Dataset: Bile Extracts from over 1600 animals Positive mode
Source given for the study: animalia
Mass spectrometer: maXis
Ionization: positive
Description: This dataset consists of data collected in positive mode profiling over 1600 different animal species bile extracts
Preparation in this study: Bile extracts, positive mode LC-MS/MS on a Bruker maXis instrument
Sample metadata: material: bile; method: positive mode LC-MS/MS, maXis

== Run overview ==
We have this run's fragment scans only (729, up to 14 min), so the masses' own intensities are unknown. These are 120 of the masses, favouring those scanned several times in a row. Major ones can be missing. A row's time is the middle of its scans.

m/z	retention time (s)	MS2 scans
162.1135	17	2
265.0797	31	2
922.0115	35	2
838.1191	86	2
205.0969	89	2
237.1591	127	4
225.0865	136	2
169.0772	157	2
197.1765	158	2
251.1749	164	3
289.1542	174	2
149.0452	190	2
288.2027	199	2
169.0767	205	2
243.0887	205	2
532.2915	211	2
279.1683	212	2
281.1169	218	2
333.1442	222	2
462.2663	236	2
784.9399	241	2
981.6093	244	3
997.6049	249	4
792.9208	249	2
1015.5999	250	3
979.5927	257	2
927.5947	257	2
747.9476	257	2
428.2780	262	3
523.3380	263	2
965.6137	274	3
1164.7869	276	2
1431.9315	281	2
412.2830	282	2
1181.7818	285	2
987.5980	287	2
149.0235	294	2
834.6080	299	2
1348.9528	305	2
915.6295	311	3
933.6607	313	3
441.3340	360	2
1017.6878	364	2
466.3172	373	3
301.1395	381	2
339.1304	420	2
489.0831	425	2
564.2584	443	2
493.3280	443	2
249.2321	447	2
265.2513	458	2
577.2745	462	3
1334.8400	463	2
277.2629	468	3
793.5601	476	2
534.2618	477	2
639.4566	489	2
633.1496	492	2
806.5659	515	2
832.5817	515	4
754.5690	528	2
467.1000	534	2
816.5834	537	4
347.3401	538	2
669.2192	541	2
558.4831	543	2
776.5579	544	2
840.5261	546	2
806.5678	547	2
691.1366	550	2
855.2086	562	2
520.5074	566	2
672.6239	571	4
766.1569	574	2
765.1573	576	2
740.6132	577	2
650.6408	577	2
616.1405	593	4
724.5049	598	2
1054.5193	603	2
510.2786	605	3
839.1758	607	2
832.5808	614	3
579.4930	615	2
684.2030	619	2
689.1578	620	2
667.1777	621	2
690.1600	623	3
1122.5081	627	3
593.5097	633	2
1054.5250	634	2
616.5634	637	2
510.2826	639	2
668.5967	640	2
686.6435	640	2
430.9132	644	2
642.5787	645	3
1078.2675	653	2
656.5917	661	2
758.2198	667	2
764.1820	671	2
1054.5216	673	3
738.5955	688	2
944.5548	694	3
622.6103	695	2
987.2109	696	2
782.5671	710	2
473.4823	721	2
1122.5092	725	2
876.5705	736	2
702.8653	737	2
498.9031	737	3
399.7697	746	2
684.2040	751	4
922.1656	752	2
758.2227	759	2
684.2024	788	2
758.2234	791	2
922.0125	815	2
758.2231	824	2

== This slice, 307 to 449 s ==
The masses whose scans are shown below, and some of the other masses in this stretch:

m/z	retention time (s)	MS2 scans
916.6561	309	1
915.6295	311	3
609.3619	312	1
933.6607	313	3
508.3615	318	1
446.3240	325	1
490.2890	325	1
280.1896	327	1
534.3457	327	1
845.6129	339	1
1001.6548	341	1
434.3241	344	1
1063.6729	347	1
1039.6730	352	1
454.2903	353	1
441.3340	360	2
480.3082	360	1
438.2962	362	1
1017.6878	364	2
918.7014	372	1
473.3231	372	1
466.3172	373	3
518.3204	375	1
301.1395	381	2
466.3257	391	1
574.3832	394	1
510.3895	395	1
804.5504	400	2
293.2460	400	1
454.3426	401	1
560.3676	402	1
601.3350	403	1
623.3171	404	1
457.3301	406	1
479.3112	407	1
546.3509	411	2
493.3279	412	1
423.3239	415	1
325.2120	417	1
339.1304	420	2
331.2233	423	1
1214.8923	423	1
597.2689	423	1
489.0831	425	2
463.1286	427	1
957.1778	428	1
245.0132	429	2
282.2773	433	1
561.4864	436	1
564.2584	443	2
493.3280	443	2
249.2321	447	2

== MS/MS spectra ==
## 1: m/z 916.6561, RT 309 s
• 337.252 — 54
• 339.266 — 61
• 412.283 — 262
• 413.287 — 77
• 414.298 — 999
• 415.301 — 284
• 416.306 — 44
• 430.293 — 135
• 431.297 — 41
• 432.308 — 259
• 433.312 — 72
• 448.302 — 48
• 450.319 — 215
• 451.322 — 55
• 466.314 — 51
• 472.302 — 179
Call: The ion is C52H90N3O10+. This ion alone may not settle the call. (p = 0.92)

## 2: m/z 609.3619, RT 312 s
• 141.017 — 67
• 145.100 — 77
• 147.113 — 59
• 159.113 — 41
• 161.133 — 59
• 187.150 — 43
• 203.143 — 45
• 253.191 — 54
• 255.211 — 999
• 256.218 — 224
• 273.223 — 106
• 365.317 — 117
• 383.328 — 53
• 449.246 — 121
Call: C33H53O10+; most likely C33H52O10 as [M+H]+. No structure assigned. (p = 0.93). Likely class: Steroids and steroid derivatives.
Annotated peaks: 383.328: C27H43O+; 365.317: C27H41+; 273.223: C19H29O+; 255.211: C19H27+; 203.143: C14H19O+; 161.133: C12H17+; 145.100: C11H13+; 141.017: C6H5O4+

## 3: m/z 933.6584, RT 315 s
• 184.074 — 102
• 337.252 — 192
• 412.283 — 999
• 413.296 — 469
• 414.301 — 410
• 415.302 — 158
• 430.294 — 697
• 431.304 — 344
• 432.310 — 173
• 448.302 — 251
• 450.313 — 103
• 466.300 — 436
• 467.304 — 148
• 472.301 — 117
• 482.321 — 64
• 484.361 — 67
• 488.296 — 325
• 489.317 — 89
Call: The ion is C54H93O12+. This ion alone may not settle the call. (p = 0.93).
Annotated peaks: 431.304: C23H43O7+; 337.252: C24H33O+

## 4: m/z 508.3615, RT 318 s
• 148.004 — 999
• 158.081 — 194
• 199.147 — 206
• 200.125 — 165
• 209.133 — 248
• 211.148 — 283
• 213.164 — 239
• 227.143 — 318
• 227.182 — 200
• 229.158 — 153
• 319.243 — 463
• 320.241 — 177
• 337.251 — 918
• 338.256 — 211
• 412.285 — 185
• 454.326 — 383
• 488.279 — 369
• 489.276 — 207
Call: The ion is C29H50NO6+. (p = 1.00). Likely class: Steroids and steroid derivatives.
Annotated peaks: 454.326: C29H44NO3+ (loss of 3 H2O); 412.285: C26H38NO3+; 320.241: C16H34NO5+ (loss of C13H16O); 229.158: C16H21O+; 227.143: C16H19O+; 213.164: C16H21+; 211.148: C16H19+; 209.133: C16H17+; 199.147: C15H19+; 158.081: C7H12NO3+

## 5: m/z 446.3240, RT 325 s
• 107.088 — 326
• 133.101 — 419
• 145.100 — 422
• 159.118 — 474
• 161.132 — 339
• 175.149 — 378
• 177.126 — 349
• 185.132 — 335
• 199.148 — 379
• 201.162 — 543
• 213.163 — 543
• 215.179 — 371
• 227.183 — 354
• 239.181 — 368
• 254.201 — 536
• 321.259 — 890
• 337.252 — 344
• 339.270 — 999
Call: The ion is C27H44NO4+. (p = 1.00). Likely class: Steroids and steroid derivatives.
Annotated peaks: 339.270: C24H35O+ (loss of C3H9NO3); 337.252: C24H33O+; 321.259: C24H33+; 239.181: C18H23+; 215.179: C16H23+; 213.163: C16H21+; 201.162: C15H21+; 199.148: C15H19+; 185.132: C14H17+; 177.126: C12H17O+; 175.149: C13H19+; 161.132: C12H17+; 159.118: C12H15+; 145.100: C11H13+; 133.101: C10H13+

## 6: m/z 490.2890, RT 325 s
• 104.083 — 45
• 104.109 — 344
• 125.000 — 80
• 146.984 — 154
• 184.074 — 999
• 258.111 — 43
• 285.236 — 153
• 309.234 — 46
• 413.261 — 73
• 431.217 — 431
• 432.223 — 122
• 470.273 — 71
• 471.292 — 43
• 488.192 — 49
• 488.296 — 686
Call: The ion is C22H46NNaO7P+. (p = 0.99). Likely class: Glycerophospholipids.
Annotated peaks: 431.217: C19H37NaO7P+ (loss of C3H9N); 413.261: C19H42O7P+ (loss of C3H4NNa); 146.984: C4H4O4P+; 104.109: C5H14NO+

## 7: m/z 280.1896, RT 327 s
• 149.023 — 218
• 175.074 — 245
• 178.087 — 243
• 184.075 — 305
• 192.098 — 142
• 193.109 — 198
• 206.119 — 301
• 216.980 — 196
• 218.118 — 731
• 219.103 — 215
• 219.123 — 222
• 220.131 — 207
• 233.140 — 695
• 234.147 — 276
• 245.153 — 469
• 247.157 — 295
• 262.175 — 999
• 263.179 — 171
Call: Mass differences fit H2O + NH3 to 245.153, C2H6O to 234.147.

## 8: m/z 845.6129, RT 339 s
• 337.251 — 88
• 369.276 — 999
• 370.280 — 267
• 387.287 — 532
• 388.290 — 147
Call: The ion is C50H85O10+. (p = 0.99). Likely class: Steroids and steroid derivatives.
Annotated peaks: 387.287: C25H39O3+; 369.276: C25H37O2+; 337.251: C24H33O+

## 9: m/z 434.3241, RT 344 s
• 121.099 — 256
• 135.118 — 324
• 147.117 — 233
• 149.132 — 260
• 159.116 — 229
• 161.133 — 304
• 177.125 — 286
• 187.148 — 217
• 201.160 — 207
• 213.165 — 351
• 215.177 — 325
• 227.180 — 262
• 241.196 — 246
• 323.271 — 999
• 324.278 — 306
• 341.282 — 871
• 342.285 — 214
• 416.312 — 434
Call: Formula C26H43NO4, ion [M+H]+. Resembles Glycolithocholic acid (CC(CCC(=O)NCC(=O)O)C1CCC2C3CCC4CC(O)CCC4(C)C3CCC12C) but not peak for peak; possibly an isomer. Class: Lipids and lipid-like molecules > Steroids and steroid derivatives.
Annotated peaks: 416.312: C26H42NO3+ (loss of H2O); 341.282: C24H37O+ (loss of C2H7NO3); 323.271: C24H35+; 241.196: C18H25+ (loss of C8H19NO4); 227.180: C17H23+; 215.177: C16H23+; 213.165: C16H21+; 187.148: C14H19+; 161.133: C12H17+; 159.116: C12H15+; 149.132: C11H17+; 147.117: C11H15+; 135.118: C10H15+; 121.099: C9H13+

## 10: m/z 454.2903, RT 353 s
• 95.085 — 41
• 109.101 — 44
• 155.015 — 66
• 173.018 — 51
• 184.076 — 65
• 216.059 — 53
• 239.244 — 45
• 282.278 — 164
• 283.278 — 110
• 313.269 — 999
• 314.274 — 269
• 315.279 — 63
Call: The ion is C21H45NO7P+. (p = 1.00). Likely class: Glycerophospholipids.
Annotated peaks: 282.278: C18H36NO+ (loss of C3H9O6P); 184.076: C12H10NO+; 109.101: C8H13+; 95.085: C7H11+

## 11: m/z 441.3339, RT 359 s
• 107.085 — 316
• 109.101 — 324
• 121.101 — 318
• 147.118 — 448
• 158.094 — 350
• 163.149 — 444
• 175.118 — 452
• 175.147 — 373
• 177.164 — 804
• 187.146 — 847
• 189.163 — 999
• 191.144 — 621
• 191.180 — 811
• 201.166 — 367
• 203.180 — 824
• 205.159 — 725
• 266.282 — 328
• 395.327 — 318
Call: The ion is C29H45O3+. (p = 1.00).
Annotated peaks: 395.327: C28H43O+ (loss of CH2O2); 205.159: C14H21O+; 203.180: C15H23+; 191.180: C14H23+; 191.144: C13H19O+; 189.163: C14H21+; 187.146: C14H19+; 177.164: C13H21+; 175.147: C13H19+; 163.149: C12H19+; 147.118: C11H15+; 121.101: C9H13+; 109.101: C8H13+; 107.085: C8H11+

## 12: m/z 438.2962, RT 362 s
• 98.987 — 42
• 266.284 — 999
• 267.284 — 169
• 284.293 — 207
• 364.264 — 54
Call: Lipid LPE O-16:1 (C21H44NO6P, [M+H]+), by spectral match. The chain is known only by its carbons and double bonds. (ether lysophosphatidylethanolamine).
Annotated peaks: 284.293: C18H38NO+ (loss of C3H7O5P); 266.284: C18H36N+ (loss of C3H9O6P)

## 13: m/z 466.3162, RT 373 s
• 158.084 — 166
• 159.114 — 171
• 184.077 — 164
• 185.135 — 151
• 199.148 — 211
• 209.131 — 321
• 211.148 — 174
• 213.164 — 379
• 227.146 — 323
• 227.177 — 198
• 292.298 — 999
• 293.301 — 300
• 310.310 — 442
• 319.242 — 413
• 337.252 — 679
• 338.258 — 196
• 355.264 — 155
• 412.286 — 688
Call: glycocholic acid, CC(CCC(=O)NCC(=O)O)C1CCC2C3C(O)CC4CC(O)CCC4(C)C3CC(O)C12C or a close isomer (C26H43NO6, [M+H]+). (p = 0.96). Likely class: Steroids and steroid derivatives.
Structure candidates for C26H43NO6 [M+H]+, most likely first: glycocholic acid, CC(CCC(=O)NCC(=O)O)C1CCC2C3C(O)CC4CC(O)CCC4(C)C3CC(O)C12C (33%); CC(CCC(=O)NCC(=O)O)C1CCC2C3(O)CCC4CC(O)CCC4(C)C3CC(O)C12C (9%); CC(CCC(=O)NCC(=O)O)C1CCC2C3CC(O)C4CC(O)CCC4(C)C3CC(O)C12C (4%); none of these (54%)
Annotated peaks: 412.286: C26H38NO3+ (loss of 3 H2O); 355.264: C24H35O2+; 337.252: C24H33O+; 319.242: C24H31+; 310.310: C20H40NO+ (loss of C6H4O5); 292.298: C20H38N+ (loss of C6H6O6); 227.177: C17H23+; 213.164: C16H21+; 211.148: C16H19+; 209.131: C16H17+; 199.148: C15H19+; 184.077: C12H10NO+

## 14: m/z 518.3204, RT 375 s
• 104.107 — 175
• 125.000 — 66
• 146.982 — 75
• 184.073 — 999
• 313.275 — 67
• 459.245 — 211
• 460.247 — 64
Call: The ion is C24H50NNaO7P+. (p = 1.00). Likely class: Glycerophospholipids.
Annotated peaks: 459.245: C21H41NaO7P+ (loss of C3H9N); 313.275: C19H37O3+; 146.982: C2H5NaO4P+; 104.107: C5H14NO+

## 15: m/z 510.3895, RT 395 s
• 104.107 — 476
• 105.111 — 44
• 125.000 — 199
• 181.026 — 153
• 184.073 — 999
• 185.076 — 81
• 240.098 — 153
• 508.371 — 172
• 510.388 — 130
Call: Level 3: C26H56NO6P | [M+H]+ | LPC O-18:0 or isomer. (ether lysophosphatidylcholine).
Annotated peaks: 510.388: precursor; 240.098: C8H19NO5P+; 184.073: C5H15NO4P+; 181.026: C5H10O5P+; 125.000: C2H6O4P+; 104.107: C5H14NO+

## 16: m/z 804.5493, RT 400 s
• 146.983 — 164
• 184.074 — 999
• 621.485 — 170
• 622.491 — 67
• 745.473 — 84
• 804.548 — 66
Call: [M+H]+ of PC 38:7, C46H78NO8P. (p = 0.94).
Annotated peaks: 804.548: precursor; 745.473: C43H70O8P+ (loss of C3H9N); 146.983: C4H4O4P+

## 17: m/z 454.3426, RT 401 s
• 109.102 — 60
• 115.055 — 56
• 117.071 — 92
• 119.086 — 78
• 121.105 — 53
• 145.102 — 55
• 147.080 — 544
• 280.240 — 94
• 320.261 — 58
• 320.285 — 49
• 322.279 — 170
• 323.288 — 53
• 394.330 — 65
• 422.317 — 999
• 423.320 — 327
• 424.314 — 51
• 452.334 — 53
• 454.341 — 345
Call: Mass differences fit CH4O to 422.317. Low-mass fragments fit 109.102 C8H13+.

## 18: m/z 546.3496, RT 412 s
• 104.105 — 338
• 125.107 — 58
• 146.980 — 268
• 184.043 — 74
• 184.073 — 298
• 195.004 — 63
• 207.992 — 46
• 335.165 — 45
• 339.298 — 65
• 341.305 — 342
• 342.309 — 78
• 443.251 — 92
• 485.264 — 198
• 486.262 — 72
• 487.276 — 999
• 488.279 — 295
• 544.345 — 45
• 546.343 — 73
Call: Tentative: LPC 18:0 (C26H54NO7P, [M+Na]+). Branching and the place of the chain on the backbone are not determined. (lysophosphatidylcholine).
Annotated peaks: 487.276: C23H45NaO7P+ (loss of C3H9N); 443.251: C21H41NaO6P+ (loss of C5H13NO); 341.305: C21H41O3+; 104.105: C5H14NO+

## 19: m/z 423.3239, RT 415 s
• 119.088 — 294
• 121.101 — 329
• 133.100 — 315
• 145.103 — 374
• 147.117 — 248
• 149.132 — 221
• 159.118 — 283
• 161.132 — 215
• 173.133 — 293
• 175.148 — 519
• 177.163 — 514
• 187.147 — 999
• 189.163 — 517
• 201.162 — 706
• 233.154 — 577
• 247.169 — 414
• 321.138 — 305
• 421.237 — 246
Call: The ion is C29H43O2+. (p = 0.94).
Annotated peaks: 247.169: C16H23O2+ (loss of C13H20); 233.154: C15H21O2+ (loss of C14H22); 201.162: C15H21+; 189.163: C14H21+; 187.147: C14H19+; 177.163: C13H21+; 175.148: C13H19+; 173.133: C13H17+; 161.132: C12H17+; 159.118: C12H15+; 149.132: C11H17+; 147.117: C11H15+; 133.100: C10H13+; 121.101: C9H13+

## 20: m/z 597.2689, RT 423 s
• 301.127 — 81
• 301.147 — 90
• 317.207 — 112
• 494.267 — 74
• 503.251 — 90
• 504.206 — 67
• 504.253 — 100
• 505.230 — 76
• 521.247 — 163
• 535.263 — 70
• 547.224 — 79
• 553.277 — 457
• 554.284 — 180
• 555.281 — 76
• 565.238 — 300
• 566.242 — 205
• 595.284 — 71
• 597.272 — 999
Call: Best ion formula, uncertain: C31H42NaO10+. This scan alone may not settle the call. (p = 0.77).
Annotated peaks: 597.272: precursor; 565.238: C30H38NaO9+ (loss of CH4O); 553.277: C30H42NaO8+ (loss of CO2); 535.263: C30H40NaO7+ (loss of CH2O3); 301.147: C11H25O9+

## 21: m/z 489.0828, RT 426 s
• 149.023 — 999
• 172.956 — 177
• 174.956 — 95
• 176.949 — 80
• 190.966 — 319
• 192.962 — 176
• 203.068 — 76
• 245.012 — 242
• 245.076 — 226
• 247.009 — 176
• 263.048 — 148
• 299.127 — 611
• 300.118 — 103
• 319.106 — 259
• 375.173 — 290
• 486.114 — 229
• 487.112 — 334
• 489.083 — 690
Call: C23H24Cl2NaO6+; most likely C23H24Cl2O6 as [M+Na]+. No structure assigned. (p = 0.93). Likely class: Benzene and substituted derivatives.
Annotated peaks: 489.083: precursor; 247.009: C14H9Cl2+; 172.956: C7H3Cl2O+; 149.023: C8H5O3+

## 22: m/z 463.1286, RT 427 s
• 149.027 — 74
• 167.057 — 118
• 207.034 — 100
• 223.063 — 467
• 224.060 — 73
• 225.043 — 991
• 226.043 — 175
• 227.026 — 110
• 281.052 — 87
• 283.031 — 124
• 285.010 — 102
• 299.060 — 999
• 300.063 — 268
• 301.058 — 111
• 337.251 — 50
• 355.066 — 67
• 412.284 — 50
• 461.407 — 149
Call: Reads as siloxane background ion. (p = 0.92)

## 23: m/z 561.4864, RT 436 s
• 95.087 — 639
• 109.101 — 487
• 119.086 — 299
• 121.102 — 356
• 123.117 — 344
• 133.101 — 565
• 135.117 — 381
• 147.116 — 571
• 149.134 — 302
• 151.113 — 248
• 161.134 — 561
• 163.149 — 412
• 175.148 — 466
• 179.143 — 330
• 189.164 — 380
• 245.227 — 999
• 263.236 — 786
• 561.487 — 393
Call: The ion is C36H65O4+. (p = 1.00). Likely class: Fatty Acyls.
Annotated peaks: 561.487: precursor; 263.236: C18H31O+; 245.227: C18H29+; 189.164: C14H21+; 179.143: C12H19O+; 175.148: C13H19+; 163.149: C12H19+; 149.134: C11H17+; 147.116: C11H15+; 135.117: C10H15+; 133.101: C10H13+; 123.117: C9H15+; 121.102: C9H13+; 119.086: C9H11+; 109.101: C8H13+; 95.087: C7H11+

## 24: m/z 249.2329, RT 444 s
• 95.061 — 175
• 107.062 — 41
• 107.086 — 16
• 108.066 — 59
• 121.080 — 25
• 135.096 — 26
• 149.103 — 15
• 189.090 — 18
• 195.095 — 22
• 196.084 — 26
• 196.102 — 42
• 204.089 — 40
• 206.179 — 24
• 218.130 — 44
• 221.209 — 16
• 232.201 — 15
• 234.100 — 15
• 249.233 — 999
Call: Low-mass fragments fit 107.086 C8H11+, 95.061 C5H7N2+.

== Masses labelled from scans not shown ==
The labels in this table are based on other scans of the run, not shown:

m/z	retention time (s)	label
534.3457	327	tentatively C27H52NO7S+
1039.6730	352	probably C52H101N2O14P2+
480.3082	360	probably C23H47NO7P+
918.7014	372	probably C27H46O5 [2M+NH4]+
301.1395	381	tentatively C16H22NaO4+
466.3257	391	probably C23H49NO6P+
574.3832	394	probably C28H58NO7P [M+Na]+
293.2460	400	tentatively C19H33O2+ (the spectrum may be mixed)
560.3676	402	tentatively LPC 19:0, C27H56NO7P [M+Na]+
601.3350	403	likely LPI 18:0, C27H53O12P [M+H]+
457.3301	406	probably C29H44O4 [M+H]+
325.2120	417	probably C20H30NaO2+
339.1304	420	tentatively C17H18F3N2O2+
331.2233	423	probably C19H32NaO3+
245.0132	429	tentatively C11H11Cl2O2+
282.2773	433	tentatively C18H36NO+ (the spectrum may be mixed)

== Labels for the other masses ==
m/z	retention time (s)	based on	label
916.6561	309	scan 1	probably C52H90N3O10+
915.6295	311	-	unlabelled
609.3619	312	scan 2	probably C33H52O10 [M+H]+
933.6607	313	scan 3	probably C54H93O12+
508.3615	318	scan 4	C29H50NO6+
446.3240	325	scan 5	C27H44NO4+
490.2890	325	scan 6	C22H46NNaO7P+
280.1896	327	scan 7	unlabelled
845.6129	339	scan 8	C50H85O10+
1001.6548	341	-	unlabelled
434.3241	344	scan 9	tentatively Glycolithocholic acid or an isomer, C26H43NO4 [M+H]+
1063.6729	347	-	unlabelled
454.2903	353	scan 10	C21H45NO7P+
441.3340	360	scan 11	C29H45O3+
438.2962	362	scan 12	putatively LPE O-16:1, C21H44NO6P [M+H]+
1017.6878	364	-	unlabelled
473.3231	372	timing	probably [M+Na]+ of the molecule that gives 918.7014 (C27H46O5)
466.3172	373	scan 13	glycocholic acid or an isomer, C26H43NO6 [M+H]+
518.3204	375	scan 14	C24H50NNaO7P+
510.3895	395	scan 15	tentatively LPC O-18:0 or an isomer, C26H56NO6P [M+H]+
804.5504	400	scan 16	PC 38:7, C46H78NO8P [M+H]+
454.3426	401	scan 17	unlabelled
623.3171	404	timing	probably [M+Na]+ of the molecule that gives 601.3350 (likely LPI 18:0)
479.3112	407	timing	probably [M+Na]+ of the molecule that gives 457.3301 (C29H44O4)
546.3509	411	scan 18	tentatively LPC 18:0 or an isomer, C26H54NO7P [M+Na]+
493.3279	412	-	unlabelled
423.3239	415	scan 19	C29H43O2+
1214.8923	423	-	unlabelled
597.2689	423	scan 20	tentatively C31H42NaO10+
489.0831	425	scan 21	probably C23H24Cl2O6 [M+Na]+
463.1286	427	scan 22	probably a siloxane background ion
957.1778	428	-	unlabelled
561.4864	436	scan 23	C36H65O4+
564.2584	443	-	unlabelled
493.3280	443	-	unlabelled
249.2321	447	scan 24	unlabelled

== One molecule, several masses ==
- At 372 s, 2 masses probably come from one molecule, C27H46O5: 918.7014 [2M+NH4]+ and 473.3231 [M+Na]+.
- At 403 s, 2 masses probably come from one molecule, likely LPI 18:0 (C27H53O12P): 601.3350 [M+H]+ and 623.3171 [M+Na]+.
- At 406 s, 2 masses probably come from one molecule, C29H44O4: 457.3301 [M+H]+ and 479.3112 [M+Na]+.